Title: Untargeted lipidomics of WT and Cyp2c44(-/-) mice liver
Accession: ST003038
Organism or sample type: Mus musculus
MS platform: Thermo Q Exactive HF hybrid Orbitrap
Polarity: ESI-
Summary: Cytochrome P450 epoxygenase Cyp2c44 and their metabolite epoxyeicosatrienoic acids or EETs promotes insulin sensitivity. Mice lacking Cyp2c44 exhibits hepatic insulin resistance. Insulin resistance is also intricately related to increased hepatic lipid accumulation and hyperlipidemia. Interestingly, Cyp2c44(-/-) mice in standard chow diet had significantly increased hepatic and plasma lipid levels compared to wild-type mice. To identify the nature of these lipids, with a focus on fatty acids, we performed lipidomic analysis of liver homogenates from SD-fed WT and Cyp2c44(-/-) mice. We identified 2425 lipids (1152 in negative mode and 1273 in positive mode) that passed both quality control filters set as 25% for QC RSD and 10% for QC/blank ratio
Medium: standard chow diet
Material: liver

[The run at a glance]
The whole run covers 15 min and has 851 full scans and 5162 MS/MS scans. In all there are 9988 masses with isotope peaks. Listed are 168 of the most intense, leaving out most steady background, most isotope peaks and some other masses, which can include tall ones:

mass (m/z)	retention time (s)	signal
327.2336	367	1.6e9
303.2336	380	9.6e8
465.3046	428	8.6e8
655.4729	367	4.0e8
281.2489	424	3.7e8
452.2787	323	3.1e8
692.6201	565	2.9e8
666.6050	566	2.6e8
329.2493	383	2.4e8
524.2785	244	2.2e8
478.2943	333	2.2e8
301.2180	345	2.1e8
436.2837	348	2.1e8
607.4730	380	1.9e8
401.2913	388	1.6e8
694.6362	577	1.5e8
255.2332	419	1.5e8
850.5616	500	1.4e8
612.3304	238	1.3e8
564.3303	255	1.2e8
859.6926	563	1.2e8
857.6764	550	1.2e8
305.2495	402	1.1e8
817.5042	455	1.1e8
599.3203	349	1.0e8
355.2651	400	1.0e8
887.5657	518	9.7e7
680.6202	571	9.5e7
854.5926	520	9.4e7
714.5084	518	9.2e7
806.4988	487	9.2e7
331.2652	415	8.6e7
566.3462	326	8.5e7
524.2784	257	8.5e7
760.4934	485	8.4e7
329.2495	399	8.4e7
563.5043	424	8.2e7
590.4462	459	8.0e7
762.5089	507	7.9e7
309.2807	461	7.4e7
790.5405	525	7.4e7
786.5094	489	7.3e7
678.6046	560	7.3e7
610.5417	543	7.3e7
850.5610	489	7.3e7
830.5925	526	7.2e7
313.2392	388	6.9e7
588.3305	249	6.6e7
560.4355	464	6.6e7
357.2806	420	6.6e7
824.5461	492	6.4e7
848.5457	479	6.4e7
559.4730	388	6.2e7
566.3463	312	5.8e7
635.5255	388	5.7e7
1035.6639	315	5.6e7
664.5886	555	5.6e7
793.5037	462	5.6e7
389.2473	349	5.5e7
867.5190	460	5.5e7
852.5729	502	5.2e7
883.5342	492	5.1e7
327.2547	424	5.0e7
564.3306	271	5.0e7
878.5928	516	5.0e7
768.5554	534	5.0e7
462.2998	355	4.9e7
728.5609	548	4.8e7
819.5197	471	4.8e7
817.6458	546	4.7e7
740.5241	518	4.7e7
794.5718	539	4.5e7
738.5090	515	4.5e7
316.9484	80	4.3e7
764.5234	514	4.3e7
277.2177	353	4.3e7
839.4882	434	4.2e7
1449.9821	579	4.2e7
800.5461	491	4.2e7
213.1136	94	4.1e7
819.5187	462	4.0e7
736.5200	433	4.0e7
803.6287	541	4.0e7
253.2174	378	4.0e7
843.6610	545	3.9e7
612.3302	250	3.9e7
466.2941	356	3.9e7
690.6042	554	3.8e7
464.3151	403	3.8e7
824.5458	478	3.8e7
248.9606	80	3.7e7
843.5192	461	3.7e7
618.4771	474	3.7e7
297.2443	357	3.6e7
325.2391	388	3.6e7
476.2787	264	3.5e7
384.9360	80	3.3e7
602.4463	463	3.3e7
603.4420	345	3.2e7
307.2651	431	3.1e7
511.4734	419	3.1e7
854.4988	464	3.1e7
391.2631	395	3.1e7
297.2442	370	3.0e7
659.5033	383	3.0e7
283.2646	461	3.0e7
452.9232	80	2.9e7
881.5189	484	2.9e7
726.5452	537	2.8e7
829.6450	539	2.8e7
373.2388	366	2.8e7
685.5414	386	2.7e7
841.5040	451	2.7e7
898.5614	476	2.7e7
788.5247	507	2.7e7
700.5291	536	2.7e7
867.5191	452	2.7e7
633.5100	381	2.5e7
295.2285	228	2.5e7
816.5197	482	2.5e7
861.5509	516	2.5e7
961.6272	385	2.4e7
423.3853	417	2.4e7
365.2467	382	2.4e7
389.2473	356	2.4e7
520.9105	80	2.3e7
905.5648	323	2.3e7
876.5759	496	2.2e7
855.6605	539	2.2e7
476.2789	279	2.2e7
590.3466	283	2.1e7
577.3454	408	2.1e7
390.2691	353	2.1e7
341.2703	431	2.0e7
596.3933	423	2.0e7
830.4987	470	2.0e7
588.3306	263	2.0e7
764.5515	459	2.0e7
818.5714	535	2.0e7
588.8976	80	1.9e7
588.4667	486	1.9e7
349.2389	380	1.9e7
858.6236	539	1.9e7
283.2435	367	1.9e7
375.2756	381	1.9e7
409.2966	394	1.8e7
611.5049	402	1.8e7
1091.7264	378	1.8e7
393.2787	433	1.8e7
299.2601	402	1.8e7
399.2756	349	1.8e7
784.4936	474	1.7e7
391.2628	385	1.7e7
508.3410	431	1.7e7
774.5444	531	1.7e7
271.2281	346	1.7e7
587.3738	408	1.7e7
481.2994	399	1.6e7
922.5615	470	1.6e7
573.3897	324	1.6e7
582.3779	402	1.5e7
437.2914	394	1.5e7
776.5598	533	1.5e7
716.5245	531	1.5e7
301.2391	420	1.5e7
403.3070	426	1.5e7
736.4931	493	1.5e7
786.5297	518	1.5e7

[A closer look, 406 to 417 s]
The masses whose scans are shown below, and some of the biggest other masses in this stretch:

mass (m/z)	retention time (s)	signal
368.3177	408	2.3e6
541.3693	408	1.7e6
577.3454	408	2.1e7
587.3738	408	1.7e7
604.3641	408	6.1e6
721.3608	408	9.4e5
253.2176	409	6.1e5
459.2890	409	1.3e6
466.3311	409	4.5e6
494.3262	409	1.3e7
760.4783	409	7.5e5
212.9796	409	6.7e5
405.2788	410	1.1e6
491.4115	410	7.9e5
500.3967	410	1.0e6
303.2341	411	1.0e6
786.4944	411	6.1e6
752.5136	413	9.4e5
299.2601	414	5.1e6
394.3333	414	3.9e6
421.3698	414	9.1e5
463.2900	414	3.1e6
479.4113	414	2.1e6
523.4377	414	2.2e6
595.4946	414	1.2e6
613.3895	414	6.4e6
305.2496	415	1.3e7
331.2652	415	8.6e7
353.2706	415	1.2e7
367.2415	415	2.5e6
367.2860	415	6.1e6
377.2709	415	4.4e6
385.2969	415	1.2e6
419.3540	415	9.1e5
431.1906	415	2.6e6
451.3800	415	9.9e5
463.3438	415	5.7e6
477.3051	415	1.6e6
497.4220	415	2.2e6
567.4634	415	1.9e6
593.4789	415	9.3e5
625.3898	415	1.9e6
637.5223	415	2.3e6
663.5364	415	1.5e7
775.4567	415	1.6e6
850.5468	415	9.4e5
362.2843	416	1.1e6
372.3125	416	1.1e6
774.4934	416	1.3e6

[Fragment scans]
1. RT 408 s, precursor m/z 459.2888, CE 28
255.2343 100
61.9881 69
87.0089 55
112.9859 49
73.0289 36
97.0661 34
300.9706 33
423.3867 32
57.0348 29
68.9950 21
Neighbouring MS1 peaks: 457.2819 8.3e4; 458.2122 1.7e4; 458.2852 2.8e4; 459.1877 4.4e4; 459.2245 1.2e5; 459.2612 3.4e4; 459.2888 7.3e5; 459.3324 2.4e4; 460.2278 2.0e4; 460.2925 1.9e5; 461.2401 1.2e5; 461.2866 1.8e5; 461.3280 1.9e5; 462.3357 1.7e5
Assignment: Ion formula C25H44ClO5-; adduct and structure open. This ion alone may not settle the call. (p = 0.92)

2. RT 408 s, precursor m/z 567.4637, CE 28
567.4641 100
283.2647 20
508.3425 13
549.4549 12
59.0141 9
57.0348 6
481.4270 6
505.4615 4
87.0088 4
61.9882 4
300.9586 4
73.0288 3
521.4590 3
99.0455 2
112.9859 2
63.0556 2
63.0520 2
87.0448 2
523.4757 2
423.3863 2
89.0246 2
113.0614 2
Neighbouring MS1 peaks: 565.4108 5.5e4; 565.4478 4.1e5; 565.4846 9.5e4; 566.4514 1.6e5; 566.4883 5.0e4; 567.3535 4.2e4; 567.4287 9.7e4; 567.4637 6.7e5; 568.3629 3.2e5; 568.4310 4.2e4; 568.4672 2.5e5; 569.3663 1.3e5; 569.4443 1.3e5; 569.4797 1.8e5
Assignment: Ion formula C34H63O6-; adduct and structure open. (p = 0.99)

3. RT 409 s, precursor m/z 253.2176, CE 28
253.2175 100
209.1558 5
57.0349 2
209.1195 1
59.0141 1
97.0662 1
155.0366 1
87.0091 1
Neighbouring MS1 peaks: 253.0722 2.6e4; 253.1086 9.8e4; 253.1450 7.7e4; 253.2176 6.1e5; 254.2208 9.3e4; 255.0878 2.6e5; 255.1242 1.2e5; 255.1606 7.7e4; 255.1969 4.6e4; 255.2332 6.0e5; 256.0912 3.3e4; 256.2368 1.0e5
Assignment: Ion C16H29O2-, likely [M-H]- of C16H30O2; structure open. (p = 0.98)

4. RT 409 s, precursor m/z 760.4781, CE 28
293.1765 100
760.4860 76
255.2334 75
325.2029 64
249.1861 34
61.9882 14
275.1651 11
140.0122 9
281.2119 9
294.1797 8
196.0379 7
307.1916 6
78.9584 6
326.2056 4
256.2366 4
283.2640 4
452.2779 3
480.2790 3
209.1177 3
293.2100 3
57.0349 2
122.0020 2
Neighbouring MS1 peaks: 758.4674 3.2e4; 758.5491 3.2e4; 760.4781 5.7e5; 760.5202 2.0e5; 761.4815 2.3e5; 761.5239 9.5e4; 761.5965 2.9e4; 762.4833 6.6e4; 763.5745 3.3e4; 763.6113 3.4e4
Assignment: C39H72NO11P, [M-H]-: PE 34:3;O3 or an isomer (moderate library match).

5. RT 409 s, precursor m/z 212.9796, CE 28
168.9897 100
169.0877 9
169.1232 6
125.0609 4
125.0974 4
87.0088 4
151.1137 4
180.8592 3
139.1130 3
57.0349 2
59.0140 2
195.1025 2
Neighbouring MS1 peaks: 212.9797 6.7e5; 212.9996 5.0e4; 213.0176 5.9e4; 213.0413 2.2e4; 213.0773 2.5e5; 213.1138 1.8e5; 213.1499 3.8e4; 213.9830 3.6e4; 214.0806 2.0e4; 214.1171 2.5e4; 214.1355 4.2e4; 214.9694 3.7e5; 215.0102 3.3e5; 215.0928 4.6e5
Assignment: [M-H]- of C4HF7O2; probably PFBA, O=C(O)C(F)(F)C(F)(F)C(F)(F)F or a near isomer. (p = 0.85). Class: Alkyl halides.
Possible structures for C4HF7O2 [M-H]- (probability): PFBA, O=C(O)C(F)(F)C(F)(F)C(F)(F)F: 0.49; not listed: 0.51

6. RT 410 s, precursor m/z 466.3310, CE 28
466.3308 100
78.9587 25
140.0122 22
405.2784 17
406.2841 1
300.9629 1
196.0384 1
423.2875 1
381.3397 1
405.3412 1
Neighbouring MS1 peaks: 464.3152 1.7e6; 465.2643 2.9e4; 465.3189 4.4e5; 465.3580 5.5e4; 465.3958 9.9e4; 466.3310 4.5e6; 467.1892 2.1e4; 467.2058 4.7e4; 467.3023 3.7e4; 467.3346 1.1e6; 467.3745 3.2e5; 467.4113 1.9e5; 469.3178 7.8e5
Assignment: A weak lead: LPE O-18:0, C23H50NO6P, [M-H]-. (p = 0.66)

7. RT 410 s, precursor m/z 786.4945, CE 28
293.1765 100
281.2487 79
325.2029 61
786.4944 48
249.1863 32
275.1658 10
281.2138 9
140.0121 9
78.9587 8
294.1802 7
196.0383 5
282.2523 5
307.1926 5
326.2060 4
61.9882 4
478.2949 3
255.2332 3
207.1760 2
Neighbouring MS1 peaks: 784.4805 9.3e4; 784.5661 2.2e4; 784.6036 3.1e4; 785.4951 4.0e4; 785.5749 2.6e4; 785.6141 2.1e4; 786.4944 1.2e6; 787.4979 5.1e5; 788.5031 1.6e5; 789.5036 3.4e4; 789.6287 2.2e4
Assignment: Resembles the [M-H]- spectrum of PE 34:3;O3 (m/z 760.4770); the precursor differs by +C2H2. Formula C41H74NO11P, [M-H]-. Most simply C2H2 more (two carbons and a double bond), position undetermined. The scaffold is a hypothesis.

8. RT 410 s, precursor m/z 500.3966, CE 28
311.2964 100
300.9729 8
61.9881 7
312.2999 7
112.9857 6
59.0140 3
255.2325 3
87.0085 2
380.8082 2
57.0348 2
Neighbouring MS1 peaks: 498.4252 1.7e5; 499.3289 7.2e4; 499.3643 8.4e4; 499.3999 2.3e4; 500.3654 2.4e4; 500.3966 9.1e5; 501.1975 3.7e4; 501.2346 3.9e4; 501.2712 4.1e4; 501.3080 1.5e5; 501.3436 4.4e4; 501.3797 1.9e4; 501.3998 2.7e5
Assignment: A weak lead: CAR 20:0, C27H53NO4, [M+HCOO]-. (p = 0.65)

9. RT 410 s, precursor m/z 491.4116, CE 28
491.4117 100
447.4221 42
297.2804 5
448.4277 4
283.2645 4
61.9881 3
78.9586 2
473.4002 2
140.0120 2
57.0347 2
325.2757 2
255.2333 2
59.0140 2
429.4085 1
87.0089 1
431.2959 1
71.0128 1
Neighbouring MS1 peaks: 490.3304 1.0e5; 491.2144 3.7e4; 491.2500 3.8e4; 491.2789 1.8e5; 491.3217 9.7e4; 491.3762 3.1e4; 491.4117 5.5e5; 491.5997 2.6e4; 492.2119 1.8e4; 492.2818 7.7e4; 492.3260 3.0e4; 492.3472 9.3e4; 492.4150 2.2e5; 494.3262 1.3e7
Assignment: Ion formula C31H55O4-; adduct and structure open. (p = 1.00) Class: Fatty Acyls.

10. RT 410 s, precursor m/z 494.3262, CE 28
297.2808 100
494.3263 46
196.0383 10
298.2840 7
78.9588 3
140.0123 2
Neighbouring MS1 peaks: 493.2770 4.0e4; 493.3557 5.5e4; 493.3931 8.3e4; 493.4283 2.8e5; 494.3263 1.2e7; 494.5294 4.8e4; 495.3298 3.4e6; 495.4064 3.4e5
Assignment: lysophosphatidylethanolamine; LPE 19:0; C24H50NO7P; [M-H]-.

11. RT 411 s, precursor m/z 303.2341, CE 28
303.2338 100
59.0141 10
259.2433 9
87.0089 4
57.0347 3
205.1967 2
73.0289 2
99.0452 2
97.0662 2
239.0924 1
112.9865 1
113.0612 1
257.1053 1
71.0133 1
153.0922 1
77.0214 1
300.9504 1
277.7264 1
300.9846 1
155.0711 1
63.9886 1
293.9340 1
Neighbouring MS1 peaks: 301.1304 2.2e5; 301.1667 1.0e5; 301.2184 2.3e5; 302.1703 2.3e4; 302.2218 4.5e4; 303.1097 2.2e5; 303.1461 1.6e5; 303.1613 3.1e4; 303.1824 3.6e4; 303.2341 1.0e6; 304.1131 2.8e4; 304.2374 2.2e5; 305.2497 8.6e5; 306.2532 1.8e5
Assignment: Ion formula C20H31O2-; adduct and structure open. Possibly formed in the source. (p = 0.96)

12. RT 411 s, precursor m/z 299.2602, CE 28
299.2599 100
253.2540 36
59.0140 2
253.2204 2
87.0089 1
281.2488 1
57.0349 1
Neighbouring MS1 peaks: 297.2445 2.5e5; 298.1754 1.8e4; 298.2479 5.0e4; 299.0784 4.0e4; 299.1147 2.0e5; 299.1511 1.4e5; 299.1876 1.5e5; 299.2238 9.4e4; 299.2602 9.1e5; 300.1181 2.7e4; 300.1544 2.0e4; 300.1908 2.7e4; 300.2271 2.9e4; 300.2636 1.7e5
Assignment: Ion formula C18H35O3-; adduct and structure open. (p = 1.00) Class: Fatty Acyls.

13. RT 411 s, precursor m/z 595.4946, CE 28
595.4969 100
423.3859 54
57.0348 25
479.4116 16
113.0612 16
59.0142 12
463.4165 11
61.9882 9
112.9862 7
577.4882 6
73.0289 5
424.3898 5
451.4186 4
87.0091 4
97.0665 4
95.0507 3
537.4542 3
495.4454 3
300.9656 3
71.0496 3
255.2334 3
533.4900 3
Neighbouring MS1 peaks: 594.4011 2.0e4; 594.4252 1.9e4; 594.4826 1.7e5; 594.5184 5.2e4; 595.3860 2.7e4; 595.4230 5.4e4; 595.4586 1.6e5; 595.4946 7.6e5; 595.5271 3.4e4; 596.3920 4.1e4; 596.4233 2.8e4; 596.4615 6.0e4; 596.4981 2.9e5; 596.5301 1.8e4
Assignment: Best ion formula, uncertain: C36H67O6-. (p = 0.89)

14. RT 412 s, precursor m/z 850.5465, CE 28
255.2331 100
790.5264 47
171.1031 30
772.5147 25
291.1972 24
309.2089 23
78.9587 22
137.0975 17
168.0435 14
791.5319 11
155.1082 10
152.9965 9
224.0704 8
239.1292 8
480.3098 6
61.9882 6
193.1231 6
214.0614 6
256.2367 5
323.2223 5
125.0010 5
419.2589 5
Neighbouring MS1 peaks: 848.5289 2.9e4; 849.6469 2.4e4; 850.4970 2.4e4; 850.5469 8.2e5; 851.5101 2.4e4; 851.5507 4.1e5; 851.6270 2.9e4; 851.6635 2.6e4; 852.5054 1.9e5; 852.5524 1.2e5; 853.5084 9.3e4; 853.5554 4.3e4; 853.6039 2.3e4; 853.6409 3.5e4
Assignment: Neutral losses: C2H4O2 to 790.5264. By mass alone: 171.1031 C9H15O3-, 155.1082 C9H15O2-, 137.0975 C9H13O-.

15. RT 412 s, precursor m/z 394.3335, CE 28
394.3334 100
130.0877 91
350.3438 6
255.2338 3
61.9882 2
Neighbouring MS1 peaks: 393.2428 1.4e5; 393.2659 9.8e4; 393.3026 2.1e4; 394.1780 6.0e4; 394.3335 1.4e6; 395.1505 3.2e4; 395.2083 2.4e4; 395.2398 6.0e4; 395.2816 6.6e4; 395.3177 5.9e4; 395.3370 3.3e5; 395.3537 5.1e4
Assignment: Ion C24H44NO3-, likely [M-H]- of C24H45NO3; structure open. (p = 0.99) Class: Carboxylic acids and derivatives.

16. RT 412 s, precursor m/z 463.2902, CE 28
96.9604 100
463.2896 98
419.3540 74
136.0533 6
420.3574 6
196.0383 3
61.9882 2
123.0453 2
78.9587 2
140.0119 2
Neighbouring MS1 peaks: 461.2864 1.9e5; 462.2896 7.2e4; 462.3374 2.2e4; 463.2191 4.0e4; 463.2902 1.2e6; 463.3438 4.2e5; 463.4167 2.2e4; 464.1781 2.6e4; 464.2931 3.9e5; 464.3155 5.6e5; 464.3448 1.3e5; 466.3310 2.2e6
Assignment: Best ion formula, uncertain: C27H43O4S-. (p = 0.50)

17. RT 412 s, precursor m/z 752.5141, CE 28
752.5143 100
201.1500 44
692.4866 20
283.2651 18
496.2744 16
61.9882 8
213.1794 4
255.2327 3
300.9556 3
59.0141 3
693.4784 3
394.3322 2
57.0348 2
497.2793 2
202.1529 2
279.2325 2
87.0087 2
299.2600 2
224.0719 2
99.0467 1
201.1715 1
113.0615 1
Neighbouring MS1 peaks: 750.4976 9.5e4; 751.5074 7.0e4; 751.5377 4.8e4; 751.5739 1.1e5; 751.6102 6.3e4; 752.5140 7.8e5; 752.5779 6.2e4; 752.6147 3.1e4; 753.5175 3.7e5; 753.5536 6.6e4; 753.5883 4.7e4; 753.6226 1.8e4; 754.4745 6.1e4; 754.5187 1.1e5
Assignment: By mass alone: 59.0141 C2H3O2-, 57.0348 C3H5O-.

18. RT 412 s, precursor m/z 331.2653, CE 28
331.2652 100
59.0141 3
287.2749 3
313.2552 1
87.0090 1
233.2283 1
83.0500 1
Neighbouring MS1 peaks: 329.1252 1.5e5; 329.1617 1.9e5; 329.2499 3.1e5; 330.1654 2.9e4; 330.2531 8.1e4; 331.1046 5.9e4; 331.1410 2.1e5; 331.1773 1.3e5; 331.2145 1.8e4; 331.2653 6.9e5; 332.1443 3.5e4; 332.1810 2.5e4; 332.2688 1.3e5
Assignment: Ion formula C22H35O2-; adduct and structure open. (p = 1.00) Class: Fatty Acyls.

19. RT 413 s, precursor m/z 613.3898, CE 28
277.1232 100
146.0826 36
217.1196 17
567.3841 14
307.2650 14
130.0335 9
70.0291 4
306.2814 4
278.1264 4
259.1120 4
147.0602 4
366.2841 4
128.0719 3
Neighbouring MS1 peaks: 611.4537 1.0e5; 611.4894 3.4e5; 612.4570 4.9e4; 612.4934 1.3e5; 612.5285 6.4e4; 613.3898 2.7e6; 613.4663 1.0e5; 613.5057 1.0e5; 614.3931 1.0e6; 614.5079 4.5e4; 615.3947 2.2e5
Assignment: Candidate ion formulas, none certain: C32H57N2O7S- 0.87. Neutral losses: CH2O2 to 567.3841. By mass alone: 146.0826 C6H12NO3-.

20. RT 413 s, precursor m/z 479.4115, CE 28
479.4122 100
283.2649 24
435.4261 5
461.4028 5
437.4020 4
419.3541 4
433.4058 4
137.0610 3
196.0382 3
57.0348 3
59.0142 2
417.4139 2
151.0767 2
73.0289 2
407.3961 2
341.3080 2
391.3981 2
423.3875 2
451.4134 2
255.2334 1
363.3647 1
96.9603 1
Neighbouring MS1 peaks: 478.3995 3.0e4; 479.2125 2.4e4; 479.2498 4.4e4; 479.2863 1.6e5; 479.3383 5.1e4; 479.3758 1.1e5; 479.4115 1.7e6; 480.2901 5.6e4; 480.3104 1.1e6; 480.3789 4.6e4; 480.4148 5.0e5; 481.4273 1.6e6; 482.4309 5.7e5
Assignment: Appears at about the same time as scan 13, whose fragments include this mass, so it may be a piece formed before the scan. Going by this scan only: Ion formula C30H55O4-; adduct and structure open. (p = 1.00)

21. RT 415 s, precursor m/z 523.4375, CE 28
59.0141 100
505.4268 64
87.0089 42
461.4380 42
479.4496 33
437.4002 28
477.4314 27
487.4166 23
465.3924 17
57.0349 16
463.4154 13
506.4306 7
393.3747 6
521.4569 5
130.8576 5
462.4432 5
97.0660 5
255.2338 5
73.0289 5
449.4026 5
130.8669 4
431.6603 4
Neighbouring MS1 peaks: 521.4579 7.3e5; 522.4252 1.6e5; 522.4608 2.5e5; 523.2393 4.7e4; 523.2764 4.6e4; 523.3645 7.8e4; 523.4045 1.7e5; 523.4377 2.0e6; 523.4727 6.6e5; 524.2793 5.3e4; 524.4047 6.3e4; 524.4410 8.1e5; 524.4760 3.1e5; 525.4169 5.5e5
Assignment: Ion formula C32H59O5-; adduct and structure open. (p = 0.99)

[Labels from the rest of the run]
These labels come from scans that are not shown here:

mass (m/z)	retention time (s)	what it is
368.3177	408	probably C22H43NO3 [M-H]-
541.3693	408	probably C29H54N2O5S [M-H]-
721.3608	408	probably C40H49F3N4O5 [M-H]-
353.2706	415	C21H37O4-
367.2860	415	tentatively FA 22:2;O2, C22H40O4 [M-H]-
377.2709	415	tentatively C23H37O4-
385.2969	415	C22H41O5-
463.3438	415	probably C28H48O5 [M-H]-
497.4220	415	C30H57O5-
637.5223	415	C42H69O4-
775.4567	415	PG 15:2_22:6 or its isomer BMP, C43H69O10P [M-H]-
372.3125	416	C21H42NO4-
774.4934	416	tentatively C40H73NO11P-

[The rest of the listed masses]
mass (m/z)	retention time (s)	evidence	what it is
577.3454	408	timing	probably [M+Cl]- of the molecule that gives 541.3693 (C29H54N2O5S)
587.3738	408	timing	probably [M+HCOO]- of the molecule that gives 541.3693 (C29H54N2O5S)
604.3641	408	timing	probably [M+NO3]- of the molecule that gives 541.3693 (C29H54N2O5S)
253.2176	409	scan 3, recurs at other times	probably C16H30O2 [M-H]- (perhaps background, or a peak's tail)
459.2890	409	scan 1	probably C25H44ClO5-
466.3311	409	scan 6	tentatively LPE O-18:0, C23H50NO6P [M-H]-
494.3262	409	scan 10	LPE 19:0, C24H50NO7P [M-H]-
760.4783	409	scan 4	tentatively PE 34:3;O3 or an isomer, C39H72NO11P [M-H]-
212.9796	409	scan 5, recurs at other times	likely PFBA or an isomer, C4HF7O2 [M-H]-, usually a lab contaminant (perhaps background, or a peak's tail)
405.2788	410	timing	probably an in-source fragment of the molecule that gives 466.3311 (tentatively LPE O-18:0)
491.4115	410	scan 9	C31H55O4-
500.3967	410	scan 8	tentatively CAR 20:0, C27H53NO4 [M+HCOO]-
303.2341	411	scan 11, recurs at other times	C20H31O2- (perhaps background, or a peak's tail)
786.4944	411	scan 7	probably C41H74NO11P [M-H]-
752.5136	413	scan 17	no label
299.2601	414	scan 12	C18H35O3-
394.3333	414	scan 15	probably C24H45NO3 [M-H]-
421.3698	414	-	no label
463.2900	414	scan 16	tentatively C27H43O4S-
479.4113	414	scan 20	C30H55O4-
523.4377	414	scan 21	C32H59O5-
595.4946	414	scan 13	tentatively C36H67O6-
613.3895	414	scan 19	no label
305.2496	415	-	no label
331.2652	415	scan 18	C22H35O2-, which with 367.2415 and 663.5364 fits [M-H]- of C22H36O2
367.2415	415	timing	probably [M+Cl]- of the molecule that gives 331.2652 (C22H36O2)
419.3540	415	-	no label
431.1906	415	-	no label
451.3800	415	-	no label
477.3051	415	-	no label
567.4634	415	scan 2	C34H63O6-
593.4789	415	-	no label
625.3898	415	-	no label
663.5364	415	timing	probably [2M-H]- of the molecule that gives 331.2652 (C22H36O2)
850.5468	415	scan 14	no label
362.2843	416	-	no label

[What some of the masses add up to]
- At 408 s, 4 masses probably come from one molecule, C29H54N2O5S: 541.3693 [M-H]-, 587.3738 [M+HCOO]-, 577.3454 [M+Cl]- and 604.3641 [M+NO3]-.
- At 409 s, 2 masses probably come from one molecule, tentatively LPE O-18:0 (C23H50NO6P): 466.3311 [M-H]- and 405.2788 fragment.
- At 415 s, 3 masses probably come from one molecule, C22H36O2: 331.2652 [M-H]-, 367.2415 [M+Cl]- and 663.5364 [2M-H]-.